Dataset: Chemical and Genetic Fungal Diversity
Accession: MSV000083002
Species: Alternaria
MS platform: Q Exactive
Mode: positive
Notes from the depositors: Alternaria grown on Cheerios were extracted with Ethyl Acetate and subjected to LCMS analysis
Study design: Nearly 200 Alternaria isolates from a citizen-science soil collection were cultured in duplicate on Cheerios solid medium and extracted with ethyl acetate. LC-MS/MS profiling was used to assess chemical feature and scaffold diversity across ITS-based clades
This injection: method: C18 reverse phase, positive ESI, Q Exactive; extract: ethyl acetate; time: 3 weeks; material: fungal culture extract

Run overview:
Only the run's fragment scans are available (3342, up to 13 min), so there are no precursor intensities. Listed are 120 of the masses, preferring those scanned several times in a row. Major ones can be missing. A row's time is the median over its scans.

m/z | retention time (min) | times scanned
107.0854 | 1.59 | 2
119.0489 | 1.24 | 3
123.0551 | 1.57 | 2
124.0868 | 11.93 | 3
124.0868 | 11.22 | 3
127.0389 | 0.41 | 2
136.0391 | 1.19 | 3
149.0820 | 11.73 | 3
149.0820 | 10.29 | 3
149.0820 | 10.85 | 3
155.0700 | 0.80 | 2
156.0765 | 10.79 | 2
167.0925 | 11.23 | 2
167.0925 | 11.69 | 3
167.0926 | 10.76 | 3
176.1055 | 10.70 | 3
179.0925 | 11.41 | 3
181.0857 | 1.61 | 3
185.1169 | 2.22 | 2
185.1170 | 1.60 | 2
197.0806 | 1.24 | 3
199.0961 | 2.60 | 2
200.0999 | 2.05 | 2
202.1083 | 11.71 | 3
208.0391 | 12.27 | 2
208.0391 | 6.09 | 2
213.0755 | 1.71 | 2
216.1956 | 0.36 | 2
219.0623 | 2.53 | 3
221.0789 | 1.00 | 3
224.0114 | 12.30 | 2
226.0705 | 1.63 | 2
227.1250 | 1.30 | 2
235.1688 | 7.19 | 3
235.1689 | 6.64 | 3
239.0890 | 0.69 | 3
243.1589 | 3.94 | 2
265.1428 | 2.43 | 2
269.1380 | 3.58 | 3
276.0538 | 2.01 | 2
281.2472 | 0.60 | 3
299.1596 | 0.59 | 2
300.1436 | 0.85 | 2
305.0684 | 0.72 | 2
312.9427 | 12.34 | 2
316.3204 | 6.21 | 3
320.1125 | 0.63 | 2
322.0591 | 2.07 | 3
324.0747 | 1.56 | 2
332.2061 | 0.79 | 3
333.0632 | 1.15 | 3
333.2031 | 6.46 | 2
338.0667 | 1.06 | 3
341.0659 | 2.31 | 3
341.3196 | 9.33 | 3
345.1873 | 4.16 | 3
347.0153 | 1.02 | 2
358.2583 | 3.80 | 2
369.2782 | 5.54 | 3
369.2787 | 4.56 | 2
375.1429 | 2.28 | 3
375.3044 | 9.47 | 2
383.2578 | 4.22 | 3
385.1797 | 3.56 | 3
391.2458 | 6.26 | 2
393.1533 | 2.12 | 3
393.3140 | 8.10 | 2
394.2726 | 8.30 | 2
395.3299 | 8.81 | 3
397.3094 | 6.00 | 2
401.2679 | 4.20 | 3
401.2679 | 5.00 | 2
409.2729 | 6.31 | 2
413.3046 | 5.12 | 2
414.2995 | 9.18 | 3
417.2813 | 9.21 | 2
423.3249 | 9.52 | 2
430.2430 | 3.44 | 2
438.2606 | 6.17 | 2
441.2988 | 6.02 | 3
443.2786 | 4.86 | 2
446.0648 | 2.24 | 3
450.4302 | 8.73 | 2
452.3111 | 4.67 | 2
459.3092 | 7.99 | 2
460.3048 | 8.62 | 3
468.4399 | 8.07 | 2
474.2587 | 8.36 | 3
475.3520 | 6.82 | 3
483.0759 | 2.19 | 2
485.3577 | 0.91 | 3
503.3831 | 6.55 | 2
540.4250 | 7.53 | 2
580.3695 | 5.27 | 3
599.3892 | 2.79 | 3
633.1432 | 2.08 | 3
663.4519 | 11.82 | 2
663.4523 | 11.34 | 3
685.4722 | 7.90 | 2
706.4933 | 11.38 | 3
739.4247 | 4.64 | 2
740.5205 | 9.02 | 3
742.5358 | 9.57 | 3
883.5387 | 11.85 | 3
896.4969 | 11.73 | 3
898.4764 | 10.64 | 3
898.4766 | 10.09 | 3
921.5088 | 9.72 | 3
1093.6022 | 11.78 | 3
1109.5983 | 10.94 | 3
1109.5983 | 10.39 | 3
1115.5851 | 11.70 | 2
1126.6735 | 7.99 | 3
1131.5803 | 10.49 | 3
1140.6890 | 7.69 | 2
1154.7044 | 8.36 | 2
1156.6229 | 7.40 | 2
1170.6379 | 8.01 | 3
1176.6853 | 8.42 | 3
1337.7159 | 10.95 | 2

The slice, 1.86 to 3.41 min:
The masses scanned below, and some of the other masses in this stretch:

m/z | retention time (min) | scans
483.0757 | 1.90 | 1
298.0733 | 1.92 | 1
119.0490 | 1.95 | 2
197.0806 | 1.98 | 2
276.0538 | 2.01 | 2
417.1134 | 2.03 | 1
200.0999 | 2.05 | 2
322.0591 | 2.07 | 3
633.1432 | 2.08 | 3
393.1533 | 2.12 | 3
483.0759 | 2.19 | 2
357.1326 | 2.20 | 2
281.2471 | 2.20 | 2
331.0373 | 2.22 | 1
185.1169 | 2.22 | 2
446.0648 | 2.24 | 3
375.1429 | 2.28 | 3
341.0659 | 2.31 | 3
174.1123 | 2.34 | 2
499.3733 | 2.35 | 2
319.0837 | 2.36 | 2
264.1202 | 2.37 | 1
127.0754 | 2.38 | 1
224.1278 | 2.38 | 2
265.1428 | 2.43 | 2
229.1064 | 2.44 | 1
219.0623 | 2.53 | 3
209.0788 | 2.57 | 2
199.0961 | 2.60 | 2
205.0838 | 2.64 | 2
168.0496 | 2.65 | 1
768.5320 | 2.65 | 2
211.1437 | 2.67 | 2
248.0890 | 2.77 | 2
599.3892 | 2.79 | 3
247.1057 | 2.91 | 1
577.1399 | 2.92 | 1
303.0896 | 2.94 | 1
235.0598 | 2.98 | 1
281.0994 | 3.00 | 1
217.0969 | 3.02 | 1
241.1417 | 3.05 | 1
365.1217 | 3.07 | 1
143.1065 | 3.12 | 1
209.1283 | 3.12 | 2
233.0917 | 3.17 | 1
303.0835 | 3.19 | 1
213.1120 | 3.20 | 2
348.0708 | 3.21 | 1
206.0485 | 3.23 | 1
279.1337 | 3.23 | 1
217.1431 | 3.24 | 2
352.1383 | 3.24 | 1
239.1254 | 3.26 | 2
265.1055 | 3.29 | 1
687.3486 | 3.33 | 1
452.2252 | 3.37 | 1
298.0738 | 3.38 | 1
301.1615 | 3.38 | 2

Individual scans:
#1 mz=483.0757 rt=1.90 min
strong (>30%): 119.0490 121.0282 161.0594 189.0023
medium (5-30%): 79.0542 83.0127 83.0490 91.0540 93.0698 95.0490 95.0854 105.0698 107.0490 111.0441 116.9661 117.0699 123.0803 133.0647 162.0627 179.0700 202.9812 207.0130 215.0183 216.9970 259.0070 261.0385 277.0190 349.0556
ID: Level 4: C20H19O14+.
Peak assignments:
- 79.0542 = C6H7+
- 83.0127 = C4H3O2+
- 83.0490 = C5H7O+
- 91.0540 = C7H7+
- 93.0698 = C7H9+
- 95.0490 = C6H7O+
- 95.0854 = C7H11+
- 105.0698 = C8H9+
- 107.0490 = C7H7O+
- 111.0441 = C6H7O2+
- 117.0699 = C9H9+
- 119.0490 = C8H7O+
- 121.0282 = C7H5O2+
- 123.0803 = C8H11O+
- 133.0647 = C9H9O+
- 161.0594 = C10H9O2+
- 179.0700 = C10H11O3+
- 189.0023 = C6H5O7+
- 207.0130 = C6H7O8+
- 215.0183 = C8H7O7+
- 216.9970 = C7H5O8+
- 261.0385 = C13H9O6+
- 277.0190 = C9H9O10+
- 349.0556 = C16H13O9+

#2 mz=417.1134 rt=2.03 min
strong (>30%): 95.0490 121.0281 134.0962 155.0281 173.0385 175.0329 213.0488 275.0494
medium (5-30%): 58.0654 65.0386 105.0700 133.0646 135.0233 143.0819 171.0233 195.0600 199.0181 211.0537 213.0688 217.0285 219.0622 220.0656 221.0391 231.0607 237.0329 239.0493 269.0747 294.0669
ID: Probably not a sample metabolite as such: calcium adduct ion, CaC16H27NO7S+.

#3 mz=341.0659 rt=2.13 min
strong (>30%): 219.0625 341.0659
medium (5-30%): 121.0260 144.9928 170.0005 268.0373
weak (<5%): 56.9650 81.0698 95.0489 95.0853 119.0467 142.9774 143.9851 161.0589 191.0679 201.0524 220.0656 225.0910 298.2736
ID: Ion C13H18NaO7S+, likely [M+Na]+ of C13H18O7S; structure open.
Peak assignments:
- 121.0260 = C5H6NaO2+
- 142.9774 = C3H4NaO3S+
- 144.9928 = C3H6NaO3S+
- 219.0625 = C10H12NaO4+
- 268.0373 = C10H13NaO5S+•
- 341.0659 = C13H18NaO7S+ precursor

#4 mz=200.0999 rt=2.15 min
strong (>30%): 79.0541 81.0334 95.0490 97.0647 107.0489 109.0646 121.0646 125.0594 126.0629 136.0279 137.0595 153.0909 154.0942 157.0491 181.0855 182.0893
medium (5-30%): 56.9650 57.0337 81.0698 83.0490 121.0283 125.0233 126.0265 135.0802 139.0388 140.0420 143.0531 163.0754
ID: Ion C10H15O4+, likely [M+H]+ of C10H14O4; structure open. What was isolated is the M+1 isotope of that ion.

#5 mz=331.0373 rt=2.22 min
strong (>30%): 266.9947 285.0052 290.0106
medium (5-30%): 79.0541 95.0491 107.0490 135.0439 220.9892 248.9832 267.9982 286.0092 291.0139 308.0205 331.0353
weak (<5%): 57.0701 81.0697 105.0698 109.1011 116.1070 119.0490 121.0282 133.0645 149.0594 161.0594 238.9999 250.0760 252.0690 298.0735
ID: Fragments with one fitting formula: 107.0490 C7H7O+, 95.0491 C6H7O+, 79.0541 C6H7+.

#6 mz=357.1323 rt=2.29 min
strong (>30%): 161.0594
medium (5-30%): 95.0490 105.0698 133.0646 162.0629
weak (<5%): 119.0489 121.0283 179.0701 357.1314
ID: Ion formula C20H21O6+; adduct and structure open.
Peak assignments:
- 95.0490 = C6H7O+
- 105.0698 = C8H9+
- 119.0489 = C8H7O+
- 133.0646 = C9H9O+
- 161.0594 = C10H9O2+
- 179.0701 = C10H11O3+
- 357.1314 = C20H21O6+ precursor

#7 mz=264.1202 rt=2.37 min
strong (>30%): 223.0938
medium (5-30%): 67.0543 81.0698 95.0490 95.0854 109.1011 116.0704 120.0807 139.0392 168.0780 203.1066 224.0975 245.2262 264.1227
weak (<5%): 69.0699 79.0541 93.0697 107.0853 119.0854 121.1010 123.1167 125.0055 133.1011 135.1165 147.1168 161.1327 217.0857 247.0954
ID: Ion C12H19NNaO4+, likely [M+Na]+ of C12H19NO4; structure open. A better scan would help confirm this.
Peak assignments:
- 67.0543 = C5H7+
- 81.0698 = C6H9+
- 95.0490 = C6H7O+
- 95.0854 = C7H11+
- 109.1011 = C8H13+
- 116.0704 = C5H10NO2+
- 120.0807 = C8H10N+
- 123.1167 = C9H15+
- 139.0392 = C7H7O3+
- 223.0938 = C10H16NaO4+ (loss of C2H3N)
- 264.1227 = C12H19NNaO4+ precursor

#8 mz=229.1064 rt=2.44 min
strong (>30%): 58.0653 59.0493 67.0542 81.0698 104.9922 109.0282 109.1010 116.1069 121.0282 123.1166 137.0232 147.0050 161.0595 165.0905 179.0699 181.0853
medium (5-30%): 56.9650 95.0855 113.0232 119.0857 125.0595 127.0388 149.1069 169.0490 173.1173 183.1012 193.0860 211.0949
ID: Ion C11H17O5+, likely [M+H]+ of C11H16O5; structure open.
Peak assignments:
- 59.0493 = C3H7O+
- 67.0542 = C5H7+
- 81.0698 = C6H9+
- 95.0855 = C7H11+
- 109.0282 = C6H5O2+
- 109.1010 = C8H13+
- 113.0232 = C5H5O3+
- 119.0857 = C9H11+
- 121.0282 = C7H5O2+
- 123.1166 = C9H15+
- 125.0595 = C7H9O2+
- 127.0388 = C6H7O3+
- 161.0595 = C10H9O2+
- 165.0905 = C10H13O2+ (loss of CH2O2 + H2O)
- 169.0490 = C8H9O4+ (loss of C3H8O)
- 173.1173 = C9H17O3+ (loss of C2O2)
- 179.0699 = C10H11O3+
- 181.0853 = C10H13O3+ (loss of CH4O2)
- 183.1012 = C10H15O3+ (loss of CH2O2)
- 193.0860 = C11H13O3+ (loss of 2 H2O)

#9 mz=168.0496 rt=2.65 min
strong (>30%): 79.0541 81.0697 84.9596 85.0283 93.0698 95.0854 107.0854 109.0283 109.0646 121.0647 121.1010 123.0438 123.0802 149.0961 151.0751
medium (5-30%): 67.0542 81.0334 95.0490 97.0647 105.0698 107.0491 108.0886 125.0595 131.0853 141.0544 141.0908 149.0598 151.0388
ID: Fragments with one fitting formula: 121.0647 C8H9O+, 107.0491 C7H7O+, 105.0698 C8H9+, 95.0490 C6H7O+, 93.0698 C7H9+, 81.0697 C6H9+, 81.0334 C5H5O+, 79.0541 C6H7+, 67.0542 C5H7+.

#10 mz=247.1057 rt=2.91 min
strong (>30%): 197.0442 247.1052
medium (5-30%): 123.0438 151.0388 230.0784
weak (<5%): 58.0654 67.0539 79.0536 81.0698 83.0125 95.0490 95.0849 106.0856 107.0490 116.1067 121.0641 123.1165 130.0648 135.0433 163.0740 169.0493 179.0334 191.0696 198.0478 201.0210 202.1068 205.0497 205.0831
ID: Formula candidates: C11H16N2NaO3+ 0.19. Precursor loses NH3 to 230.0784. Fragments with one fitting formula: 123.1165 C9H15+, 123.0438 C7H7O2+, 116.1067 C6H14NO+, 95.0490 C6H7O+, 81.0698 C6H9+.

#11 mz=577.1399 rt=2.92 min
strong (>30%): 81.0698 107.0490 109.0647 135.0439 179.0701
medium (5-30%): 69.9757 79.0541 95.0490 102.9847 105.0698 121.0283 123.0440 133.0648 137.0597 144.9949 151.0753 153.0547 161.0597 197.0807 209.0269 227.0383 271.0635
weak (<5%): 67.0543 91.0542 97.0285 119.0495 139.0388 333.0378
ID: Formula candidates: C24H33O12S2+ 0.18. Fragments with one fitting formula: 153.0547 C8H9O3+, 151.0753 C9H11O2+, 137.0597 C8H9O2+, 123.0440 C7H7O2+, 109.0647 C7H9O+, 107.0490 C7H7O+, 105.0698 C8H9+, 95.0490 C6H7O+, 81.0698 C6H9+, 79.0541 C6H7+.

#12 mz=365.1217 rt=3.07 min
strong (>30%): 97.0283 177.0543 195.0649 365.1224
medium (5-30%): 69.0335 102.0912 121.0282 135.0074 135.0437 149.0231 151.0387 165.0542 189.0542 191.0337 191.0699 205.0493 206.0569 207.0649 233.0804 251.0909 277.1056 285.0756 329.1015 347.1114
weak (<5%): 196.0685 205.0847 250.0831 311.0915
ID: Ion C18H21O8+, likely [M+H]+ of C18H20O8; structure open.
Peak assignments:
- 69.0335 = C4H5O+
- 97.0283 = C5H5O2+
- 121.0282 = C7H5O2+
- 135.0437 = C8H7O2+
- 149.0231 = C8H5O3+
- 151.0387 = C8H7O3+
- 165.0542 = C9H9O3+
- 177.0543 = C10H9O3+
- 189.0542 = C11H9O3+
- 191.0337 = C10H7O4+
- 191.0699 = C11H11O3+
- 195.0649 = C10H11O4+
- 205.0493 = C11H9O4+
- 207.0649 = C11H11O4+
- 233.0804 = C13H13O4+
- 251.0909 = C13H15O5+
- 277.1056 = C15H17O5+ (loss of C3H4O3)
- 285.0756 = C16H13O5+
- 311.0915 = C18H15O5+ (loss of 3 H2O)
- 329.1015 = C18H17O6+ (loss of 2 H2O)
- 347.1114 = C18H19O7+ (loss of H2O)
- 365.1224 = C18H21O8+ precursor

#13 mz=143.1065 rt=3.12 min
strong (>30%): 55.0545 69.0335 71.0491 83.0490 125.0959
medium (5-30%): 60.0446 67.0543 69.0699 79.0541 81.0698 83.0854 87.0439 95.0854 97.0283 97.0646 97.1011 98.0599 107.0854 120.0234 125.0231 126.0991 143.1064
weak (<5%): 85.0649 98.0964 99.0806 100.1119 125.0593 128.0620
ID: Ion C8H15O2+, likely [M+H]+ of C8H14O2; structure open.
Peak assignments:
- 55.0545 = C4H7+ (loss of C4H8O2)
- 67.0543 = C5H7+ (loss of C3H8O2)
- 69.0335 = C4H5O+ (loss of C4H10O)
- 69.0699 = C5H9+ (loss of C3H6O2)
- 71.0491 = C4H7O+ (loss of C4H8O)
- 79.0541 = C6H7+
- 81.0698 = C6H9+ (loss of C2H6O2)
- 83.0490 = C5H7O+ (loss of C3H8O)
- 83.0854 = C6H11+ (loss of C2H4O2)
- 87.0439 = C4H7O2+ (loss of C4H8)
- 95.0854 = C7H11+ (loss of CH4O2)
- 97.0646 = C6H9O+ (loss of C2H6O)
- 97.1011 = C7H13+ (loss of CH2O2)
- 107.0854 = C8H11+ (loss of 2 H2O)
- 125.0959 = C8H13O+ (loss of H2O)
- 143.1064 = C8H15O2+ precursor

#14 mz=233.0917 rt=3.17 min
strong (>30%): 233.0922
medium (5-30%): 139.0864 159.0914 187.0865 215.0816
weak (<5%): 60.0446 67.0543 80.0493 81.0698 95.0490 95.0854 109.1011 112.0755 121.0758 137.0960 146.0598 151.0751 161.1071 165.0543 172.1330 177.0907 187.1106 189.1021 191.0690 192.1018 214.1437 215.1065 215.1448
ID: Ion C12H13N2O3+, likely [M+H]+ of C12H12N2O3; structure open.
Peak assignments:
- 60.0446 = C2H6NO+
- 67.0543 = C5H7+
- 80.0493 = C5H6N+
- 81.0698 = C6H9+
- 95.0490 = C6H7O+
- 112.0755 = C6H10NO+
- 121.0758 = C7H9N2+
- 137.0960 = C9H13O+ (loss of C3N2O2)
- 146.0598 = C9H8NO+ (loss of C3H5NO2)
- 151.0751 = C9H11O2+ (loss of C3H2N2O)
- 159.0914 = C10H11N2+ (loss of C2H2O3)
- 161.1071 = C10H13N2+ (loss of C2O3)
- 165.0543 = C9H9O3+ (loss of C3H4N2)
- 177.0907 = C11H13O2+ (loss of CN2O)
- 187.0865 = C11H11N2O+ (loss of CH2O2)
- 189.1021 = C11H13N2O+ (loss of CO2)
- 215.0816 = C12H11N2O2+ (loss of H2O)
- 233.0922 = C12H13N2O3+ precursor

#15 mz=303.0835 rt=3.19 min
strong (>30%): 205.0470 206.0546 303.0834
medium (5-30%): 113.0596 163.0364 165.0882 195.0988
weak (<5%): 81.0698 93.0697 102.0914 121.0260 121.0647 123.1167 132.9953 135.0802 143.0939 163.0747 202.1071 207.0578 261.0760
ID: Ion C14H16NaO6+, likely [M+Na]+ of C14H16O6; structure open.
Peak assignments:
- 113.0596 = C6H9O2+
- 121.0647 = C8H9O+
- 135.0802 = C9H11O+
- 163.0364 = C7H8NaO3+
- 205.0470 = C9H10NaO4+ (loss of C5H6O2)
- 206.0546 = C9H11NaO4+•
- 303.0834 = C14H16NaO6+ precursor

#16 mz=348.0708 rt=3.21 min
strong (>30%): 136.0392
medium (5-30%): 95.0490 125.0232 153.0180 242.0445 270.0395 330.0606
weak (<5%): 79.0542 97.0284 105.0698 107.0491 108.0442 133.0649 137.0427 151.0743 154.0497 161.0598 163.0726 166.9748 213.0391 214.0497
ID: Ion formula C16H14NO8+; adduct and structure open.
Peak assignments:
- 95.0490 = C6H7O+
- 108.0442 = C6H6NO+
- 125.0232 = C6H5O3+
- 136.0392 = C7H6NO2+
- 153.0180 = C7H5O4+
- 154.0497 = C7H8NO3+
- 242.0445 = C13H8NO4+
- 270.0395 = C14H8NO5+ (loss of C2H6O3)
- 330.0606 = C16H12NO7+ (loss of H2O)

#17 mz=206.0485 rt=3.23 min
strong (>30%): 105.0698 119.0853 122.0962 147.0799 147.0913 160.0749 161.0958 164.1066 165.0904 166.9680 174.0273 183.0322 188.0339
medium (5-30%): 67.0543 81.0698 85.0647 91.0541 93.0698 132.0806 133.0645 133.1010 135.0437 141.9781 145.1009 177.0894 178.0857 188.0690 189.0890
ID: Fragments with one fitting formula: 91.0541 C7H7+, 85.0647 C5H9O+, 81.0698 C6H9+, 67.0543 C5H7+. Commonly read as 91.0541 (benzyl or tropylium), though other structures fit.

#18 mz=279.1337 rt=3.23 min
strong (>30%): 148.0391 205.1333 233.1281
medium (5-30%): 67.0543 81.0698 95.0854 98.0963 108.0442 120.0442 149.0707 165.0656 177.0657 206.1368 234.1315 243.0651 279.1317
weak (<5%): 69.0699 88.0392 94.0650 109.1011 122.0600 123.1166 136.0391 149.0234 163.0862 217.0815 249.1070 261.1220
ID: Tentative composition C14H19N2O4+.
Peak assignments:
- 67.0543 = C5H7+
- 69.0699 = C5H9+
- 81.0698 = C6H9+
- 95.0854 = C7H11+
- 98.0963 = C6H12N+
- 108.0442 = C6H6NO+
- 120.0442 = C7H6NO+
- 136.0391 = C7H6NO2+
- 148.0391 = C8H6NO2+
- 149.0707 = C8H9N2O+
- 165.0656 = C8H9N2O2+
- 177.0657 = C9H9N2O2+
- 205.1333 = C12H17N2O+ (loss of C2H2O3)
- 233.1281 = C13H17N2O2+ (loss of CH2O2)
- 279.1317 = C14H19N2O4+ precursor

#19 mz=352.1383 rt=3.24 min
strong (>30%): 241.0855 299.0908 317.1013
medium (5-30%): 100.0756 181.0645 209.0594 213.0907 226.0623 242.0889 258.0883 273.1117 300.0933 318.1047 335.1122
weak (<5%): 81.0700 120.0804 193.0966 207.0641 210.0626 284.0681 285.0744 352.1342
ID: Ion formula C17H22NO7+; adduct and structure open.
Peak assignments:
- 181.0645 = C13H9O+
- 209.0594 = C14H9O2+
- 213.0907 = C14H13O2+
- 241.0855 = C15H13O3+
- 273.1117 = C16H17O4+ (loss of CH5NO3)
- 299.0908 = C17H15O5+ (loss of 2 H2O + NH3)
- 317.1013 = C17H17O6+ (loss of H2O + NH3)
- 335.1122 = C17H19O7+ (loss of NH3)

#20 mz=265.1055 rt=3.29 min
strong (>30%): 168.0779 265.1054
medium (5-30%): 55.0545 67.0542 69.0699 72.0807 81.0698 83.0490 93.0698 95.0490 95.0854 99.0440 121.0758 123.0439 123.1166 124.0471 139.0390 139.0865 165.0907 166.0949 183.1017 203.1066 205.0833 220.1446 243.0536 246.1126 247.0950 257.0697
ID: Tentative composition C14H17O5+. A better scan would help confirm this.
Peak assignments:
- 55.0545 = C4H7+
- 67.0542 = C5H7+
- 69.0699 = C5H9+
- 81.0698 = C6H9+
- 83.0490 = C5H7O+
- 93.0698 = C7H9+
- 95.0490 = C6H7O+
- 95.0854 = C7H11+
- 99.0440 = C5H7O2+
- 123.0439 = C7H7O2+
- 139.0390 = C7H7O3+
- 165.0907 = C10H13O2+
- 168.0779 = C9H12O3+•
- 183.1017 = C10H15O3+ (loss of C4H2O2)
- 203.1066 = C13H15O2+ (loss of CH2O3)
- 265.1054 = C14H17O5+ precursor

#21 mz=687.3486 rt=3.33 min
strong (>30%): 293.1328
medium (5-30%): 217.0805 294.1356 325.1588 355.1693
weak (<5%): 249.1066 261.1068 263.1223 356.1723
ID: Ion C24H48N12NaO10+, likely [2M+Na]+ of C12H24N6O5; structure open. Another ion of the same compound would help confirm this.
Peak assignments:
- 217.0805 = C7H10N6NaO+
- 263.1223 = C9H16N6NaO2+

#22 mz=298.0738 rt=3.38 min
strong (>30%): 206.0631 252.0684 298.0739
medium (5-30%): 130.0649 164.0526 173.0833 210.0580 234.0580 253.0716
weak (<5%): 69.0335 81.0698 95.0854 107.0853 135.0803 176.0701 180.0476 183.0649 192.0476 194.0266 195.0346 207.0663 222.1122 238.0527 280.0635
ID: Ion C13H16NO5S+, likely [M+H]+ of C13H15NO5S; structure open.
Peak assignments:
- 130.0649 = C9H8N+
- 135.0803 = C9H11O+
- 164.0526 = C9H10NS+
- 206.0631 = C11H12NOS+ (loss of C2H4O4)
- 210.0580 = C10H12NO2S+ (loss of C3H4O3)
- 234.0580 = C12H12NO2S+ (loss of CH2O2 + H2O)
- 252.0684 = C12H14NO3S+ (loss of CH2O2)
- 298.0739 = C13H16NO5S+ precursor

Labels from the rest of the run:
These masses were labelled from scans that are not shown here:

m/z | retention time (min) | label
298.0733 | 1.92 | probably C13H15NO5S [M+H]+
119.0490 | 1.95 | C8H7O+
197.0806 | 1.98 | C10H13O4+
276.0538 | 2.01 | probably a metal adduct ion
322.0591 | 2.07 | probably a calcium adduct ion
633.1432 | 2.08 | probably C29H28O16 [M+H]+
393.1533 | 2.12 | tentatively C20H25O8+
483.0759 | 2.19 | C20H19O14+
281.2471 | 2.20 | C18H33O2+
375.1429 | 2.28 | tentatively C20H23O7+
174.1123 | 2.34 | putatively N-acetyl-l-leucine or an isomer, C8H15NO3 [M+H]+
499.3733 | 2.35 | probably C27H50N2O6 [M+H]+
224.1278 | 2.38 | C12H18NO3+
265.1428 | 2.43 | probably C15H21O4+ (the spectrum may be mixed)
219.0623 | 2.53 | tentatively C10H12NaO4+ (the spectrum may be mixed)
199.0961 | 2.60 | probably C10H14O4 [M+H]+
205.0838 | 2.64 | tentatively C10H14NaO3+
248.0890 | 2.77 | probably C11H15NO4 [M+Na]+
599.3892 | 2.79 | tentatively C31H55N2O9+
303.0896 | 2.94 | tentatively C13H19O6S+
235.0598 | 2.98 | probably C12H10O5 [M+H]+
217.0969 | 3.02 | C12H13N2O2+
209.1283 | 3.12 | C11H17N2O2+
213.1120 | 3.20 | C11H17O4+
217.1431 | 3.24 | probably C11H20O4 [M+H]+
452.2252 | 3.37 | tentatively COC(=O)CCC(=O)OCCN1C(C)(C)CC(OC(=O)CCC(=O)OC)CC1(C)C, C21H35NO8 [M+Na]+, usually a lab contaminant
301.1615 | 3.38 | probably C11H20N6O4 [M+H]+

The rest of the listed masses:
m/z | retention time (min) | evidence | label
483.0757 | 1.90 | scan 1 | C20H19O14+
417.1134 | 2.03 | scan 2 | probably a calcium adduct ion
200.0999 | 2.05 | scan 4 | perhaps an isotope peak of C10H15O4+
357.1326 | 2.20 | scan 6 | C20H21O6+
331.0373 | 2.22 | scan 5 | unknown
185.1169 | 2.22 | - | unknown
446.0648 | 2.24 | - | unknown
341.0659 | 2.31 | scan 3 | probably C13H18O7S [M+Na]+
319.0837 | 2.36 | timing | probably [M+H]+ of the molecule that gives 341.0659 (C13H18O7S)
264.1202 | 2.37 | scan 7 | probably C12H19NO4 [M+Na]+
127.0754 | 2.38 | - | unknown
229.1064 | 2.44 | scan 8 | probably C11H16O5 [M+H]+
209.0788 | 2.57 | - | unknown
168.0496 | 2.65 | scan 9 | unknown
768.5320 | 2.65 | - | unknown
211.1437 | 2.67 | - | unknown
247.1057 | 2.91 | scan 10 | unknown
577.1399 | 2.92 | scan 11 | unknown
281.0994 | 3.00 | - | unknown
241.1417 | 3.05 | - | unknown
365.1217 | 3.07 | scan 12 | probably C18H20O8 [M+H]+
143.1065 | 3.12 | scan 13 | probably C8H14O2 [M+H]+
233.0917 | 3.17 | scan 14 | probably C12H12N2O3 [M+H]+
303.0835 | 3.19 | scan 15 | probably C14H16O6 [M+Na]+
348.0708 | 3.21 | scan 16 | C16H14NO8+
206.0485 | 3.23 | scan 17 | unknown
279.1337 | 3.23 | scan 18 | tentatively C14H19N2O4+
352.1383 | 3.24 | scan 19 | C17H22NO7+
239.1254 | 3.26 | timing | probably [M+Na]+ of the molecule that gives 217.1431 (C11H20O4)
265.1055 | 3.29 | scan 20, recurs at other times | tentatively C14H17O5+ (perhaps background, or a peak's tail)
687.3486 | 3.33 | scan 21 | probably C12H24N6O5 [2M+Na]+
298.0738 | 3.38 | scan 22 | probably C13H15NO5S [M+H]+

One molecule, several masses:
- At 2.31 min, 2 masses probably come from one molecule, C13H18O7S: 341.0659 [M+Na]+ and 319.0837 [M+H]+.
- At 3.24 min, 2 masses probably come from one molecule, C11H20O4: 217.1431 [M+H]+ and 239.1254 [M+Na]+.